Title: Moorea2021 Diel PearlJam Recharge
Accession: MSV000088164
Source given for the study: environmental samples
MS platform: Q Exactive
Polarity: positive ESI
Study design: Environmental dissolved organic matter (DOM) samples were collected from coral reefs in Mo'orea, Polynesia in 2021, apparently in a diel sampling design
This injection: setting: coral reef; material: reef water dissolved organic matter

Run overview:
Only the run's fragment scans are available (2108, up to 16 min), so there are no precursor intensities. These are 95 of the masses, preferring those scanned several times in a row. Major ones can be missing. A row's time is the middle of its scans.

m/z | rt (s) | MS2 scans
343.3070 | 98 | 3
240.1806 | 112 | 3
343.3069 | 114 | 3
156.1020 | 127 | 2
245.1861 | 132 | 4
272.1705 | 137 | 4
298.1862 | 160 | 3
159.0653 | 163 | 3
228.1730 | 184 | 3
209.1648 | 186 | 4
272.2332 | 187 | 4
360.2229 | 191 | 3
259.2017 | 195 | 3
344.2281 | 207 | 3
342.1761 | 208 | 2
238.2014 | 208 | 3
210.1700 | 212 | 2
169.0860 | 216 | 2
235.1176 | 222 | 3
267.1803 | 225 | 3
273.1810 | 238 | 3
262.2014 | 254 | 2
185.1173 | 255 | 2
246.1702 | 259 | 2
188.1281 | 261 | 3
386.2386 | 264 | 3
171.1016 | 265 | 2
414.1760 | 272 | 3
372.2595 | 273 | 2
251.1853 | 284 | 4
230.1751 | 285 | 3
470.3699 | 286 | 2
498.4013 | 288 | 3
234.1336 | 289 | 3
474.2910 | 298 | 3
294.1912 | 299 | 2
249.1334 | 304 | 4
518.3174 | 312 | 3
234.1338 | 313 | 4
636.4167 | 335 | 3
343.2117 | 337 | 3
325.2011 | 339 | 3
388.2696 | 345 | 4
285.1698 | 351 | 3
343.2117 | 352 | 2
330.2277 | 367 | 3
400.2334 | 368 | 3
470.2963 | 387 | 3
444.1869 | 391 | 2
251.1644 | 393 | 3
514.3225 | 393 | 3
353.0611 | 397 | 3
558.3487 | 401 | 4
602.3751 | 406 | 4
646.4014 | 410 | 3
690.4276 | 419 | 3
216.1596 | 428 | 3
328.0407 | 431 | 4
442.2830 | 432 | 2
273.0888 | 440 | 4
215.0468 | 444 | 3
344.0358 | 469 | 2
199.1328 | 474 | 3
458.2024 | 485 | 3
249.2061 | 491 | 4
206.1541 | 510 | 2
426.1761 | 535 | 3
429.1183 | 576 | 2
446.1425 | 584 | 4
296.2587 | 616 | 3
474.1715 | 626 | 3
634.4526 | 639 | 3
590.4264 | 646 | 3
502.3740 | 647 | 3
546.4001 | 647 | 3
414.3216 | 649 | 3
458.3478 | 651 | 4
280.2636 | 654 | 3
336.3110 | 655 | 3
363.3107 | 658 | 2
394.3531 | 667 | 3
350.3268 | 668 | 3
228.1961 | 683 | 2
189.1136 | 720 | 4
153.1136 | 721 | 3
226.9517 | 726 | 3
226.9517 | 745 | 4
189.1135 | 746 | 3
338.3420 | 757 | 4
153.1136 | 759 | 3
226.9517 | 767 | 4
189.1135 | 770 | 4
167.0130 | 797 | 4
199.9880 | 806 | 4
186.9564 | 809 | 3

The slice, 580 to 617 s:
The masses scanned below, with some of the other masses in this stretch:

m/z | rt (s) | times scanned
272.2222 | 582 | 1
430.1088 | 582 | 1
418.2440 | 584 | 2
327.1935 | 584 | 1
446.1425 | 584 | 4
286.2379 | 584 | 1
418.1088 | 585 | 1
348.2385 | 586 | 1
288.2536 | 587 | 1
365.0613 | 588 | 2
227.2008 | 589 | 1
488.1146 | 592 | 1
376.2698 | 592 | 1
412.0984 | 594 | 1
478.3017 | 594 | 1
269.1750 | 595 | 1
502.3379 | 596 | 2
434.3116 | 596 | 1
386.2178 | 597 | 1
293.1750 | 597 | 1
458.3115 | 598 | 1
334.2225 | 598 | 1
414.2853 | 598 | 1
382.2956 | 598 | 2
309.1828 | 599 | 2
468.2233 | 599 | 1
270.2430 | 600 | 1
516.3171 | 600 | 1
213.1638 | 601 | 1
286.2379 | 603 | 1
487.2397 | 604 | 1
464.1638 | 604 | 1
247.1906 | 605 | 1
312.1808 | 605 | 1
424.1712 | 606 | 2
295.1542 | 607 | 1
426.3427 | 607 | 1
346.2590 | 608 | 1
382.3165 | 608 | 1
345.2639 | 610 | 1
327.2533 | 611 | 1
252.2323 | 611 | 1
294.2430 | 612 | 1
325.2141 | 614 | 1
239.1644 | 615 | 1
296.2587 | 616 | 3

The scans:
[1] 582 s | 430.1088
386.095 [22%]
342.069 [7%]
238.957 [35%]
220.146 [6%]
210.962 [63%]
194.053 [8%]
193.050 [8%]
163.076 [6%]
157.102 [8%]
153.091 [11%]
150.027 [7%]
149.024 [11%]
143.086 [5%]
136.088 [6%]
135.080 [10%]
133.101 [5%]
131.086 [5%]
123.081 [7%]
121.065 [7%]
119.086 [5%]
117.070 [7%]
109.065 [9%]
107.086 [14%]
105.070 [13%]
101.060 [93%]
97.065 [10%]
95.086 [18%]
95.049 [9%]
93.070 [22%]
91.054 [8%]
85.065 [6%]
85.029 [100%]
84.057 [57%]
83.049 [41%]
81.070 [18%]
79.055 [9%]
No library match. Ranked ion formulas (unconfirmed): C12H26NNaO12P+, score 0.13. Fragments with one fitting formula: 157.102 C12H13+, 143.086 C11H11+, 135.080 C9H11O+, 133.101 C10H13+, 131.086 C10H11+, 123.081 C8H11O+, 121.065 C8H9O+, 119.086 C9H11+, 117.070 C9H9+, 109.065 C7H9O+, 107.086 C8H11+, 105.070 C8H9+, 101.060 C5H9O2+, 97.065 C6H9O+, 95.086 C7H11+, 95.049 C6H7O+, 93.070 C7H9+, 91.054 C7H7+, 85.065 C5H9O+, 85.029 C4H5O2+, 83.049 C5H7O+, 81.070 C6H9+, 79.055 C6H7+.

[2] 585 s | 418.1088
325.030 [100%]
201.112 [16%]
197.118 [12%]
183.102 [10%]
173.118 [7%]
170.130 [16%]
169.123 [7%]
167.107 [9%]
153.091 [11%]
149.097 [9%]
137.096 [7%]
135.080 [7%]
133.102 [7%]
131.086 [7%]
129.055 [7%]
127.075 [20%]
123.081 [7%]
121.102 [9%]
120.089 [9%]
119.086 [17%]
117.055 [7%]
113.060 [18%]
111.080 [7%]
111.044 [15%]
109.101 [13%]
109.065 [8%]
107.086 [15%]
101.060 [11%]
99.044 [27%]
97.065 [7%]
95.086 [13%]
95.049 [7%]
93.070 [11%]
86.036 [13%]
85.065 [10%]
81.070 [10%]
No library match. Ranked ion formulas (unconfirmed): C15H20N3O11+, score 0.16. Fragments with one fitting formula: 173.118 C9H17O3+, 169.123 C10H17O2+, 167.107 C10H15O2+, 137.096 C9H13O+, 135.080 C9H11O+, 133.102 C10H13+, 131.086 C10H11+, 129.055 C6H9O3+, 127.075 C7H11O2+, 123.081 C8H11O+, 121.102 C9H13+, 119.086 C9H11+, 117.055 C5H9O3+, 113.060 C6H9O2+, 111.080 C7H11O+, 111.044 C6H7O2+, 109.101 C8H13+, 109.065 C7H9O+, 107.086 C8H11+, 101.060 C5H9O2+, 99.044 C5H7O2+, 97.065 C6H9O+, 95.086 C7H11+, 95.049 C6H7O+, 93.070 C7H9+, 85.065 C5H9O+, 81.070 C6H9+.

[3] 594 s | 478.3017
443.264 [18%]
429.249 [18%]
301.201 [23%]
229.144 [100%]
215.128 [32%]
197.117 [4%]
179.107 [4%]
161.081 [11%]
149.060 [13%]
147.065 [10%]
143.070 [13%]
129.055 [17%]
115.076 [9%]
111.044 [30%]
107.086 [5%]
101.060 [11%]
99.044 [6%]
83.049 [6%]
Likely formula C23H40O9 ([M+NH4]+, ion C23H44NO9+).
Assigned peaks: 83.049 C5H7O+; 99.044 C5H7O2+; 101.060 C5H9O2+; 107.086 C8H11+; 111.044 C6H7O2+; 115.076 C6H11O2+; 129.055 C6H9O3+; 143.070 C7H11O3+; 147.065 C6H11O4+; 149.060 C9H9O2+; 161.081 C7H13O4+; 179.107 C11H15O2+; 197.117 C11H17O3+; 215.128 C11H19O4+; 229.144 C12H21O4+; 301.201 C16H29O5+; 429.249 C22H37O8+; 443.264 C23H39O8+ (H2O + NH3 lost)

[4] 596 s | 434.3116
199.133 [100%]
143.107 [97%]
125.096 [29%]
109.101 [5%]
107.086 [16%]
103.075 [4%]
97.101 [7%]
The ion is C22H44NO7+.
Assigned peaks: 97.101 C7H13+; 103.075 C5H11O2+; 107.086 C8H11+; 109.101 C8H13+; 125.096 C8H13O+; 143.107 C8H15O2+; 199.133 C11H19O3+

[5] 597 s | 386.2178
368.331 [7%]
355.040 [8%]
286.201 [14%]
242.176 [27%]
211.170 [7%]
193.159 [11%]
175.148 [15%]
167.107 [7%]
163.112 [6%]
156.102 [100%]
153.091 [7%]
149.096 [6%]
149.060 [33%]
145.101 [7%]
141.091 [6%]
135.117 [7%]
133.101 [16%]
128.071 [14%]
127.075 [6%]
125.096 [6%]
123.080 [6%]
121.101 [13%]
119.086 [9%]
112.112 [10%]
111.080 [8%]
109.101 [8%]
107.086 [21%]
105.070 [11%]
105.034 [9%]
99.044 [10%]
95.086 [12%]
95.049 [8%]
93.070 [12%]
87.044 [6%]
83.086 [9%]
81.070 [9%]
The ion is C19H32NO7+.
Assigned peaks: 81.070 C6H9+; 83.086 C6H11+; 87.044 C4H7O2+; 93.070 C7H9+; 95.049 C6H7O+; 95.086 C7H11+; 99.044 C5H7O2+; 105.034 C7H5O+; 105.070 C8H9+; 107.086 C8H11+; 109.101 C8H13+; 111.080 C7H11O+; 119.086 C9H11+; 121.101 C9H13+; 123.080 C8H11O+; 125.096 C8H13O+; 127.075 C7H11O2+; 133.101 C10H13+; 135.117 C10H15+; 141.091 C8H13O2+; 145.101 C11H13+; 149.060 C9H9O2+; 149.096 C10H13O+; 153.091 C9H13O2+; 156.102 C8H14NO2+; 163.112 C11H15O+; 167.107 C10H15O2+; 175.148 C13H19+; 193.159 C13H21O+; 211.170 C13H23O2+; 242.176 C13H24NO3+; 286.201 C15H28NO4+

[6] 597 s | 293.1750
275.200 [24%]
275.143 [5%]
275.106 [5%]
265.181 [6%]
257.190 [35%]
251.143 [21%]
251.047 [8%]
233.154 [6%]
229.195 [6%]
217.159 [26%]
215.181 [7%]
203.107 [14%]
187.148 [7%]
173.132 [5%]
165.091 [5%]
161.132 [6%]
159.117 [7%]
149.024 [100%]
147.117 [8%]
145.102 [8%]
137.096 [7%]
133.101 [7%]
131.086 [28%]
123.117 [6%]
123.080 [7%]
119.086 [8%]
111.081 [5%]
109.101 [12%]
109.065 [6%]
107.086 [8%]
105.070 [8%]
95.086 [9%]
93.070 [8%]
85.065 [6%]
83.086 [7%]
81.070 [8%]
Likely formula C17H24O4 ([M+H]+, ion C17H25O4+).
Assigned peaks: 81.070 C6H9+; 83.086 C6H11+; 85.065 C5H9O+; 93.070 C7H9+; 95.086 C7H11+; 105.070 C8H9+; 107.086 C8H11+; 109.065 C7H9O+; 109.101 C8H13+; 111.081 C7H11O+; 119.086 C9H11+; 123.080 C8H11O+; 123.117 C9H15+; 131.086 C10H11+; 133.101 C10H13+; 137.096 C9H13O+; 145.102 C11H13+; 147.117 C11H15+; 149.024 C8H5O3+; 159.117 C12H15+; 161.132 C12H17+; 165.091 C10H13O2+; 173.132 C13H17+; 187.148 C14H19+; 203.107 C13H15O2+ (C4H10O2 lost); 217.159 C15H21O+ (C2H4O3 lost); 233.154 C15H21O2+ (C2H4O2 lost); 265.181 C16H25O3+ (CO lost)

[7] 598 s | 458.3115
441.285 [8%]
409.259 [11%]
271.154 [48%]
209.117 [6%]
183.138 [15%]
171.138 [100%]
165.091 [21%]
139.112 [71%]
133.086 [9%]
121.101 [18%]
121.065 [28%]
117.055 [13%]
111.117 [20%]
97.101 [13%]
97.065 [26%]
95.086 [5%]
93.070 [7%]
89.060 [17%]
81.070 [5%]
Likely formula C24H40O7 ([M+NH4]+, ion C24H44NO7+).
Assigned peaks: 81.070 C6H9+; 93.070 C7H9+; 95.086 C7H11+; 97.065 C6H9O+; 97.101 C7H13+; 111.117 C8H15+; 117.055 C5H9O3+; 121.065 C8H9O+; 121.101 C9H13+; 139.112 C9H15O+; 165.091 C10H13O2+; 171.138 C10H19O2+; 183.138 C11H19O2+; 209.117 C12H17O3+; 271.154 C14H23O5+; 409.259 C23H37O6+; 441.285 C24H41O7+ (NH3 lost)

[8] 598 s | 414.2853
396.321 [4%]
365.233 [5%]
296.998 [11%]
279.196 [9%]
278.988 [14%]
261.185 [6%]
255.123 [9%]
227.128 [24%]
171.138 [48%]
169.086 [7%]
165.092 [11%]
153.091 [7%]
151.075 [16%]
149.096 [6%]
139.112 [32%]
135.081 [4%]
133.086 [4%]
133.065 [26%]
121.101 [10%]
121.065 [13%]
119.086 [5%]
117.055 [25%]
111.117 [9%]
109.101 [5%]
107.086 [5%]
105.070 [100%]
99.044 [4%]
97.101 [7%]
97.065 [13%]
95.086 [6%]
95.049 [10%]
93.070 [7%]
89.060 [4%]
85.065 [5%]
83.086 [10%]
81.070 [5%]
Likely formula C22H36O6 ([M+NH4]+, ion C22H40NO6+).
Assigned peaks: 81.070 C6H9+; 83.086 C6H11+; 85.065 C5H9O+; 93.070 C7H9+; 95.049 C6H7O+; 95.086 C7H11+; 97.065 C6H9O+; 97.101 C7H13+; 99.044 C5H7O2+; 105.070 C8H9+; 107.086 C8H11+; 109.101 C8H13+; 111.117 C8H15+; 117.055 C5H9O3+; 119.086 C9H11+; 121.065 C8H9O+; 121.101 C9H13+; 133.065 C9H9O+; 135.081 C9H11O+; 139.112 C9H15O+; 149.096 C10H13O+; 151.075 C9H11O2+; 153.091 C9H13O2+; 165.092 C10H13O2+; 169.086 C9H13O3+; 171.138 C10H19O2+; 227.128 C12H19O4+; 255.123 C13H19O5+; 279.196 C17H27O3+; 365.233 C21H33O5+

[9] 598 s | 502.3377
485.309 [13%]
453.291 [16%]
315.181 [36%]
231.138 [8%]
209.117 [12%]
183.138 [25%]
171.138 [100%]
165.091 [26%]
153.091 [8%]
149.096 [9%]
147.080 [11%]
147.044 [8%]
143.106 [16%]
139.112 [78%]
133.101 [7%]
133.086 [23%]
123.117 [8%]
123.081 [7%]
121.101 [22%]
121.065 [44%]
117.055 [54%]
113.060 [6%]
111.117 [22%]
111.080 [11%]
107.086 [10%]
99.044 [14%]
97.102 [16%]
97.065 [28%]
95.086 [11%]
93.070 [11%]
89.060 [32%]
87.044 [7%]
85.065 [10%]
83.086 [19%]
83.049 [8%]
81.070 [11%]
Likely formula C26H44O8 ([M+NH4]+, ion C26H48NO8+).
Assigned peaks: 81.070 C6H9+; 83.049 C5H7O+; 83.086 C6H11+; 85.065 C5H9O+; 87.044 C4H7O2+; 89.060 C4H9O2+; 93.070 C7H9+; 95.086 C7H11+; 97.065 C6H9O+; 97.102 C7H13+; 99.044 C5H7O2+; 107.086 C8H11+; 111.080 C7H11O+; 111.117 C8H15+; 113.060 C6H9O2+; 117.055 C5H9O3+; 121.065 C8H9O+; 121.101 C9H13+; 123.081 C8H11O+; 123.117 C9H15+; 133.086 C6H13O3+; 133.101 C10H13+; 139.112 C9H15O+; 143.106 C8H15O2+; 147.044 C9H7O2+; 147.080 C10H11O+; 149.096 C10H13O+; 153.091 C9H13O2+; 165.091 C10H13O2+; 171.138 C10H19O2+; 183.138 C11H19O2+; 209.117 C12H17O3+; 231.138 C15H19O2+; 315.181 C16H27O6+

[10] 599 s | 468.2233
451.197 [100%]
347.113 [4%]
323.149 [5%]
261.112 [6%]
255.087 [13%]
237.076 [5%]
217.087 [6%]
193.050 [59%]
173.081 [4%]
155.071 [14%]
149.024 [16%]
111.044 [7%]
Likely formula C23H30O9 ([M+NH4]+, ion C23H34NO9+). Likely class: Carboxylic acids and derivatives.
Assigned peaks: 111.044 C6H7O2+; 149.024 C8H5O3+; 155.071 C8H11O3+; 173.081 C8H13O4+; 193.050 C10H9O4+; 217.087 C13H13O3+; 237.076 C12H13O5+; 255.087 C12H15O6+; 261.112 C15H17O4+; 323.149 C17H23O6+; 451.197 C23H31O9+ (NH3 lost)

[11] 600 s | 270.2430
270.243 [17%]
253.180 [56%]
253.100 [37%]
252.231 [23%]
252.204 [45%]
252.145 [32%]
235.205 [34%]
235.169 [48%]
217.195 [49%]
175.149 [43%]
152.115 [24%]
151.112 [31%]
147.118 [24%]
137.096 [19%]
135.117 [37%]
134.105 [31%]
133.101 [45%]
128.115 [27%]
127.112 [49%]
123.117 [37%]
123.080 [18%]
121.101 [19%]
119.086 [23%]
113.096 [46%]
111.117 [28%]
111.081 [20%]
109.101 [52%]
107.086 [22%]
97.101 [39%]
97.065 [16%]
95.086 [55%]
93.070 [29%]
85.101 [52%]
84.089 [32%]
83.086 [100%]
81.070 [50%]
The ion is C16H32NO2+.
Assigned peaks: 81.070 C6H9+; 83.086 C6H11+; 85.101 C6H13+; 93.070 C7H9+; 95.086 C7H11+; 97.065 C6H9O+; 97.101 C7H13+; 107.086 C8H11+; 109.101 C8H13+; 111.081 C7H11O+; 111.117 C8H15+; 113.096 C7H13O+; 119.086 C9H11+; 121.101 C9H13+; 123.080 C8H11O+; 123.117 C9H15+; 127.112 C8H15O+; 133.101 C10H13+; 135.117 C10H15+; 137.096 C9H13O+; 147.118 C11H15+; 175.149 C13H19+; 217.195 C16H25+ (2 H2O + NH3 lost); 235.205 C16H27O+ (H2O + NH3 lost); 270.243 precursor

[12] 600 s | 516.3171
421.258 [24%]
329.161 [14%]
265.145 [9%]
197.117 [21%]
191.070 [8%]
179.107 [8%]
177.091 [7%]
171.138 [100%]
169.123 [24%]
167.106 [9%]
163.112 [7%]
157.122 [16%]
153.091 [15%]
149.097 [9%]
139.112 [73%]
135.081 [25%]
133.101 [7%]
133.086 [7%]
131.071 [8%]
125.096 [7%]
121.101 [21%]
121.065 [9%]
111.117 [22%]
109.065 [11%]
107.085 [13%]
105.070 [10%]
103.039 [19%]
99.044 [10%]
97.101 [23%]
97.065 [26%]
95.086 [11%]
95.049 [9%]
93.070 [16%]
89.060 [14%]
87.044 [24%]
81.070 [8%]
Likely formula C26H42O9 ([M+NH4]+, ion C26H46NO9+).
Assigned peaks: 81.070 C6H9+; 87.044 C4H7O2+; 89.060 C4H9O2+; 93.070 C7H9+; 95.049 C6H7O+; 95.086 C7H11+; 97.065 C6H9O+; 97.101 C7H13+; 99.044 C5H7O2+; 103.039 C4H7O3+; 105.070 C8H9+; 107.085 C8H11+; 109.065 C7H9O+; 111.117 C8H15+; 121.065 C8H9O+; 121.101 C9H13+; 125.096 C8H13O+; 131.071 C6H11O3+; 133.086 C6H13O3+; 133.101 C10H13+; 135.081 C9H11O+; 139.112 C9H15O+; 149.097 C10H13O+; 153.091 C9H13O2+; 157.122 C9H17O2+; 163.112 C11H15O+; 167.106 C10H15O2+; 169.123 C10H17O2+; 171.138 C10H19O2+; 177.091 C11H13O2+; 179.107 C11H15O2+; 191.070 C11H11O3+; 197.117 C11H17O3+; 329.161 C16H25O7+; 421.258 C24H37O6+
Structure candidates for C26H42O9 [M+NH4]+, most likely first: Pseudomonic acid D, CC(=CC(=O)OCCCCC=CCCC(=O)O)CC1OCC(CC2OC2C(C)C(C)O)C(O)C1O (27%); none of these (73%)

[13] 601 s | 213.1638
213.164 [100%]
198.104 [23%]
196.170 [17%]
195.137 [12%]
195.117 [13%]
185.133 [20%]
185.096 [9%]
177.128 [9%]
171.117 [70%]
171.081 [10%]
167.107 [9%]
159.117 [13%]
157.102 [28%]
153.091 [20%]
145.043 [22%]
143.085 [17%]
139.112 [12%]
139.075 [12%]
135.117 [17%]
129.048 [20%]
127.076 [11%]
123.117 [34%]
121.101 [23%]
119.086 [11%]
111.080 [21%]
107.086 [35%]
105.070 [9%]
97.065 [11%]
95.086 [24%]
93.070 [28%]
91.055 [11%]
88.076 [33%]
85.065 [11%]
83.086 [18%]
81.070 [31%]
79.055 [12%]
The ion is C16H21+.
Assigned peaks: 79.055 C6H7+; 81.070 C6H9+; 83.086 C6H11+; 91.055 C7H7+; 93.070 C7H9+; 95.086 C7H11+; 105.070 C8H9+; 107.086 C8H11+; 119.086 C9H11+ (C7H10 lost); 121.101 C9H13+ (C7H8 lost); 123.117 C9H15+ (C7H6 lost); 135.117 C10H15+ (C6H6 lost); 143.085 C11H11+ (C5H10 lost); 157.102 C12H13+ (C4H8 lost); 159.117 C12H15+ (C4H6 lost); 171.117 C13H15+ (C3H6 lost); 185.133 C14H17+ (C2H4 lost); 213.164 precursor

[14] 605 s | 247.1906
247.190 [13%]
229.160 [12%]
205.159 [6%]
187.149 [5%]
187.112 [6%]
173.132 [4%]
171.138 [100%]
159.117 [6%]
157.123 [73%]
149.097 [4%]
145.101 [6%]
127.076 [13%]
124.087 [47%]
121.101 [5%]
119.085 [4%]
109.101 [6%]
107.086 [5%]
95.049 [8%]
Likely formula C13H26O4 ([M+H]+, ion C13H27O4+).
Assigned peaks: 95.049 C6H7O+; 107.086 C8H11+; 109.101 C8H13+; 119.085 C9H11+; 121.101 C9H13+; 127.076 C7H11O2+; 145.101 C11H13+; 149.097 C10H13O+; 157.123 C9H17O2+ (C4H10O2 lost); 159.117 C12H15+; 171.138 C10H19O2+ (C3H8O2 lost); 247.190 precursor

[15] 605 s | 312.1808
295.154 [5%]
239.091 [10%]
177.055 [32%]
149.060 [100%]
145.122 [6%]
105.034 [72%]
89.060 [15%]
The ion is C16H26NO5+. Likely class: Benzene and substituted derivatives.
Assigned peaks: 89.060 C4H9O2+; 105.034 C7H5O+; 145.122 C8H17O2+; 149.060 C9H9O2+; 239.091 C12H15O5+ (C4H11N lost); 295.154 C16H23O5+ (NH3 lost)

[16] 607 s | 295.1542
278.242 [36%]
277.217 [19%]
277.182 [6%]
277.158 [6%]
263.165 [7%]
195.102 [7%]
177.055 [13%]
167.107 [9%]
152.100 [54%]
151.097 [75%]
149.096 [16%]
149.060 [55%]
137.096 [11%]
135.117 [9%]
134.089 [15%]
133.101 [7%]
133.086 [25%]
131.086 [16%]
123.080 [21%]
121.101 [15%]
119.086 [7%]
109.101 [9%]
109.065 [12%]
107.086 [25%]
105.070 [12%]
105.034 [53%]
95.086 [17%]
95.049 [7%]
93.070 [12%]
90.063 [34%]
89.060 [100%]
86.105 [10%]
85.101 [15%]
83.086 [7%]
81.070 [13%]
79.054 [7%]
[M+H]+ of C16H22O5; a weak lead is 2-(2-butoxyethoxy)ethyl 2-oxo-2-phenylacetate, CCCCOCCOCCOC(=O)C(=O)c1ccccc1 or something close to it. Likely class: Benzene and substituted derivatives.
Assigned peaks: 79.054 C6H7+; 81.070 C6H9+; 83.086 C6H11+; 85.101 C6H13+; 89.060 C4H9O2+; 93.070 C7H9+; 95.049 C6H7O+; 95.086 C7H11+; 105.034 C7H5O+; 105.070 C8H9+; 107.086 C8H11+; 109.065 C7H9O+; 109.101 C8H13+; 119.086 C9H11+; 121.101 C9H13+; 123.080 C8H11O+; 131.086 C10H11+; 133.086 C6H13O3+; 133.101 C10H13+; 135.117 C10H15+; 137.096 C9H13O+; 149.060 C9H9O2+; 149.096 C10H13O+; 151.097 C6H15O4+; 167.107 C10H15O2+; 177.055 C10H9O3+; 195.102 C11H15O3+
Structure candidates for C16H22O5 [M+H]+, most likely first: 2-(2-butoxyethoxy)ethyl 2-oxo-2-phenylacetate, CCCCOCCOCCOC(=O)C(=O)c1ccccc1 (35%); none of these (65%)

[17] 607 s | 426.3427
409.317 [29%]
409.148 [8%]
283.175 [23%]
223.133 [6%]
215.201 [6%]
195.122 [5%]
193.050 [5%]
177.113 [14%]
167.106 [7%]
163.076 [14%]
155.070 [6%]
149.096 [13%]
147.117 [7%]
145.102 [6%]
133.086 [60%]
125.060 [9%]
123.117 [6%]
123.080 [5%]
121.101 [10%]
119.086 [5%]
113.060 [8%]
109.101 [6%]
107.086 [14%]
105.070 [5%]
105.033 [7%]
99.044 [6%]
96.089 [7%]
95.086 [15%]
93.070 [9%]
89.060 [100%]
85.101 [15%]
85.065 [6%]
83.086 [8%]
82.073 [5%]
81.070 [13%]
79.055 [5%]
Likely formula C21H44O7 ([M+NH4]+, ion C21H48NO7+). Likely class: Organooxygen compounds.
Assigned peaks: 79.055 C6H7+; 81.070 C6H9+; 83.086 C6H11+; 85.065 C5H9O+; 85.101 C6H13+; 89.060 C4H9O2+; 93.070 C7H9+; 95.086 C7H11+; 99.044 C5H7O2+; 105.033 C7H5O+; 105.070 C8H9+; 107.086 C8H11+; 109.101 C8H13+; 113.060 C6H9O2+; 119.086 C9H11+; 121.101 C9H13+; 123.080 C8H11O+; 123.117 C9H15+; 125.060 C7H9O2+; 133.086 C6H13O3+; 145.102 C11H13+; 147.117 C11H15+; 149.096 C10H13O+; 155.070 C8H11O3+; 163.076 C10H11O2+; 167.106 C10H15O2+; 177.113 C8H17O4+; 195.122 C8H19O5+; 215.201 C13H27O2+; 223.133 C13H19O3+; 283.175 C12H27O7+; 409.317 C21H45O7+ (NH3 lost)
Structure candidates for C21H44O7 [M+NH4]+, most likely first: CCCCCCCCCOCCOCCOCCOCCOCCOCCO (49%); none of these (51%)

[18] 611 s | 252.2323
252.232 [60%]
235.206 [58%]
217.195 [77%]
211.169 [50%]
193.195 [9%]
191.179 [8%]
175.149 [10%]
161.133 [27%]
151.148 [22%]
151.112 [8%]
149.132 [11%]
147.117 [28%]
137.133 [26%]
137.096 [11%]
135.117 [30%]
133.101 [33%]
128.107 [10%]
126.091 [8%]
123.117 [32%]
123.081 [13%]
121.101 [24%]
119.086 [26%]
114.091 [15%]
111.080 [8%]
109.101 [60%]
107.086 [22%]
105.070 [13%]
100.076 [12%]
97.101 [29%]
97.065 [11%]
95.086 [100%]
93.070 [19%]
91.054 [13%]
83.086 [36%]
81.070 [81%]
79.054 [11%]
The ion is C16H30NO+.
Assigned peaks: 79.054 C6H7+; 81.070 C6H9+; 83.086 C6H11+; 91.054 C7H7+; 93.070 C7H9+; 95.086 C7H11+; 97.065 C6H9O+; 97.101 C7H13+; 100.076 C5H10NO+; 105.070 C8H9+; 107.086 C8H11+; 109.101 C8H13+; 111.080 C7H11O+; 114.091 C6H12NO+; 119.086 C9H11+; 121.101 C9H13+; 123.081 C8H11O+; 123.117 C9H15+; 126.091 C7H12NO+; 128.107 C7H14NO+; 133.101 C10H13+; 135.117 C10H15+; 137.096 C9H13O+; 137.133 C10H17+; 149.132 C11H17+; 151.112 C10H15O+; 151.148 C11H19+; 175.149 C13H19+; 191.179 C14H23+ (C2H7NO lost); 193.195 C14H25+ (C2H5NO lost); 217.195 C16H25+ (H2O + NH3 lost); 235.206 C16H27O+ (NH3 lost); 252.232 precursor

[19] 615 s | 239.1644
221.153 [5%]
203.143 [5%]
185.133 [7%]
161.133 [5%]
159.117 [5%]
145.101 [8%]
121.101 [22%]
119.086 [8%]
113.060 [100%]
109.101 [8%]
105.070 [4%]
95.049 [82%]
Level 3: related to the [M+H]+ ion of 7-methylidene-10-oxo-4-propan-2-ylundec-5-enoic acid, C=C(C=CC(CCC(=O)O)C(C)C)CCC(C)=O, with -CH2 (-14.0157 Da). Formula C14H22O3, [M+H]+. The formula is firmer than the structure.
Assigned peaks: 95.049 C6H7O+; 105.070 C8H9+; 109.101 C8H13+; 113.060 C6H9O2+; 119.086 C9H11+; 121.101 C9H13+; 145.101 C11H13+; 159.117 C12H15+; 161.133 C12H17+ (C2H6O3 lost); 185.133 C14H17+ (3 H2O lost); 203.143 C14H19O+ (2 H2O lost); 221.153 C14H21O2+ (H2O lost)

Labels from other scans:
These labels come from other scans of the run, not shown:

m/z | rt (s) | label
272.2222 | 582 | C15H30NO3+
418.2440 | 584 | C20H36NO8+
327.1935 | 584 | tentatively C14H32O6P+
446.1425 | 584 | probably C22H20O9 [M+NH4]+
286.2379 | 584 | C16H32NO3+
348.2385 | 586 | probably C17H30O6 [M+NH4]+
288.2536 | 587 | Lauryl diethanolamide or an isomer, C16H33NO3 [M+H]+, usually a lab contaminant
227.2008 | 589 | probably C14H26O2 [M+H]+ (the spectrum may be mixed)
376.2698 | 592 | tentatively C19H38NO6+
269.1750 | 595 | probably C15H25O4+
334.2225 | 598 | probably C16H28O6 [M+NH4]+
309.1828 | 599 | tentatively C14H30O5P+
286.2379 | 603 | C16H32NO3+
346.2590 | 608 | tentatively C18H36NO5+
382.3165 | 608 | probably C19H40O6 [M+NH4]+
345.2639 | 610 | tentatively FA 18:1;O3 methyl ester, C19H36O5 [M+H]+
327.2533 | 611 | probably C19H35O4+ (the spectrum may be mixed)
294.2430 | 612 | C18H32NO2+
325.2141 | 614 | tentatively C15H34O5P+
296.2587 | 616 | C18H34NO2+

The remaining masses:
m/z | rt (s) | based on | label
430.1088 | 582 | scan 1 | unassigned
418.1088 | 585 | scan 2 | unassigned
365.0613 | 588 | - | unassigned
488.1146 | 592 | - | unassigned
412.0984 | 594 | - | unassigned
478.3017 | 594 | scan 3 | probably C23H40O9 [M+NH4]+
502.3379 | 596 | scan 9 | probably C26H44O8 [M+NH4]+
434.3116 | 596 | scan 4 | C22H44NO7+
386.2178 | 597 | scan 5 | C19H32NO7+
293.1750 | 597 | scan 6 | probably C17H24O4 [M+H]+
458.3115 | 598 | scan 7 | probably C24H40O7 [M+NH4]+
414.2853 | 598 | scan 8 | probably C22H36O6 [M+NH4]+
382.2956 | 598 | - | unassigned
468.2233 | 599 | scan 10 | probably C23H30O9 [M+NH4]+
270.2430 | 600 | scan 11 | C16H32NO2+
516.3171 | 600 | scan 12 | probably C26H42O9 [M+NH4]+
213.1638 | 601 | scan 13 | C16H21+
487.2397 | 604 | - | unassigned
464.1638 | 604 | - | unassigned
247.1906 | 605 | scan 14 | probably C13H26O4 [M+H]+
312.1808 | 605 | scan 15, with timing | probably [M+NH4]+ of the molecule that gives 295.1542 (C16H22O5)
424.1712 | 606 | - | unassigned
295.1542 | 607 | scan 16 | tentatively 2-(2-butoxyethoxy)ethyl 2-oxo-2-phenylacetate or an isomer, C16H22O5 [M+H]+
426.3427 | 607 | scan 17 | probably C21H44O7 [M+NH4]+
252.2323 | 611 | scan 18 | C16H30NO+
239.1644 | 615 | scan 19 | probably C14H22O3 [M+H]+

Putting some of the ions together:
- At 607 s, 2 masses probably come from one molecule, tentatively 2-(2-butoxyethoxy)ethyl 2-oxo-2-phenylacetate or an isomer (C16H22O5): 295.1542 [M+H]+ and 312.1808 [M+NH4]+.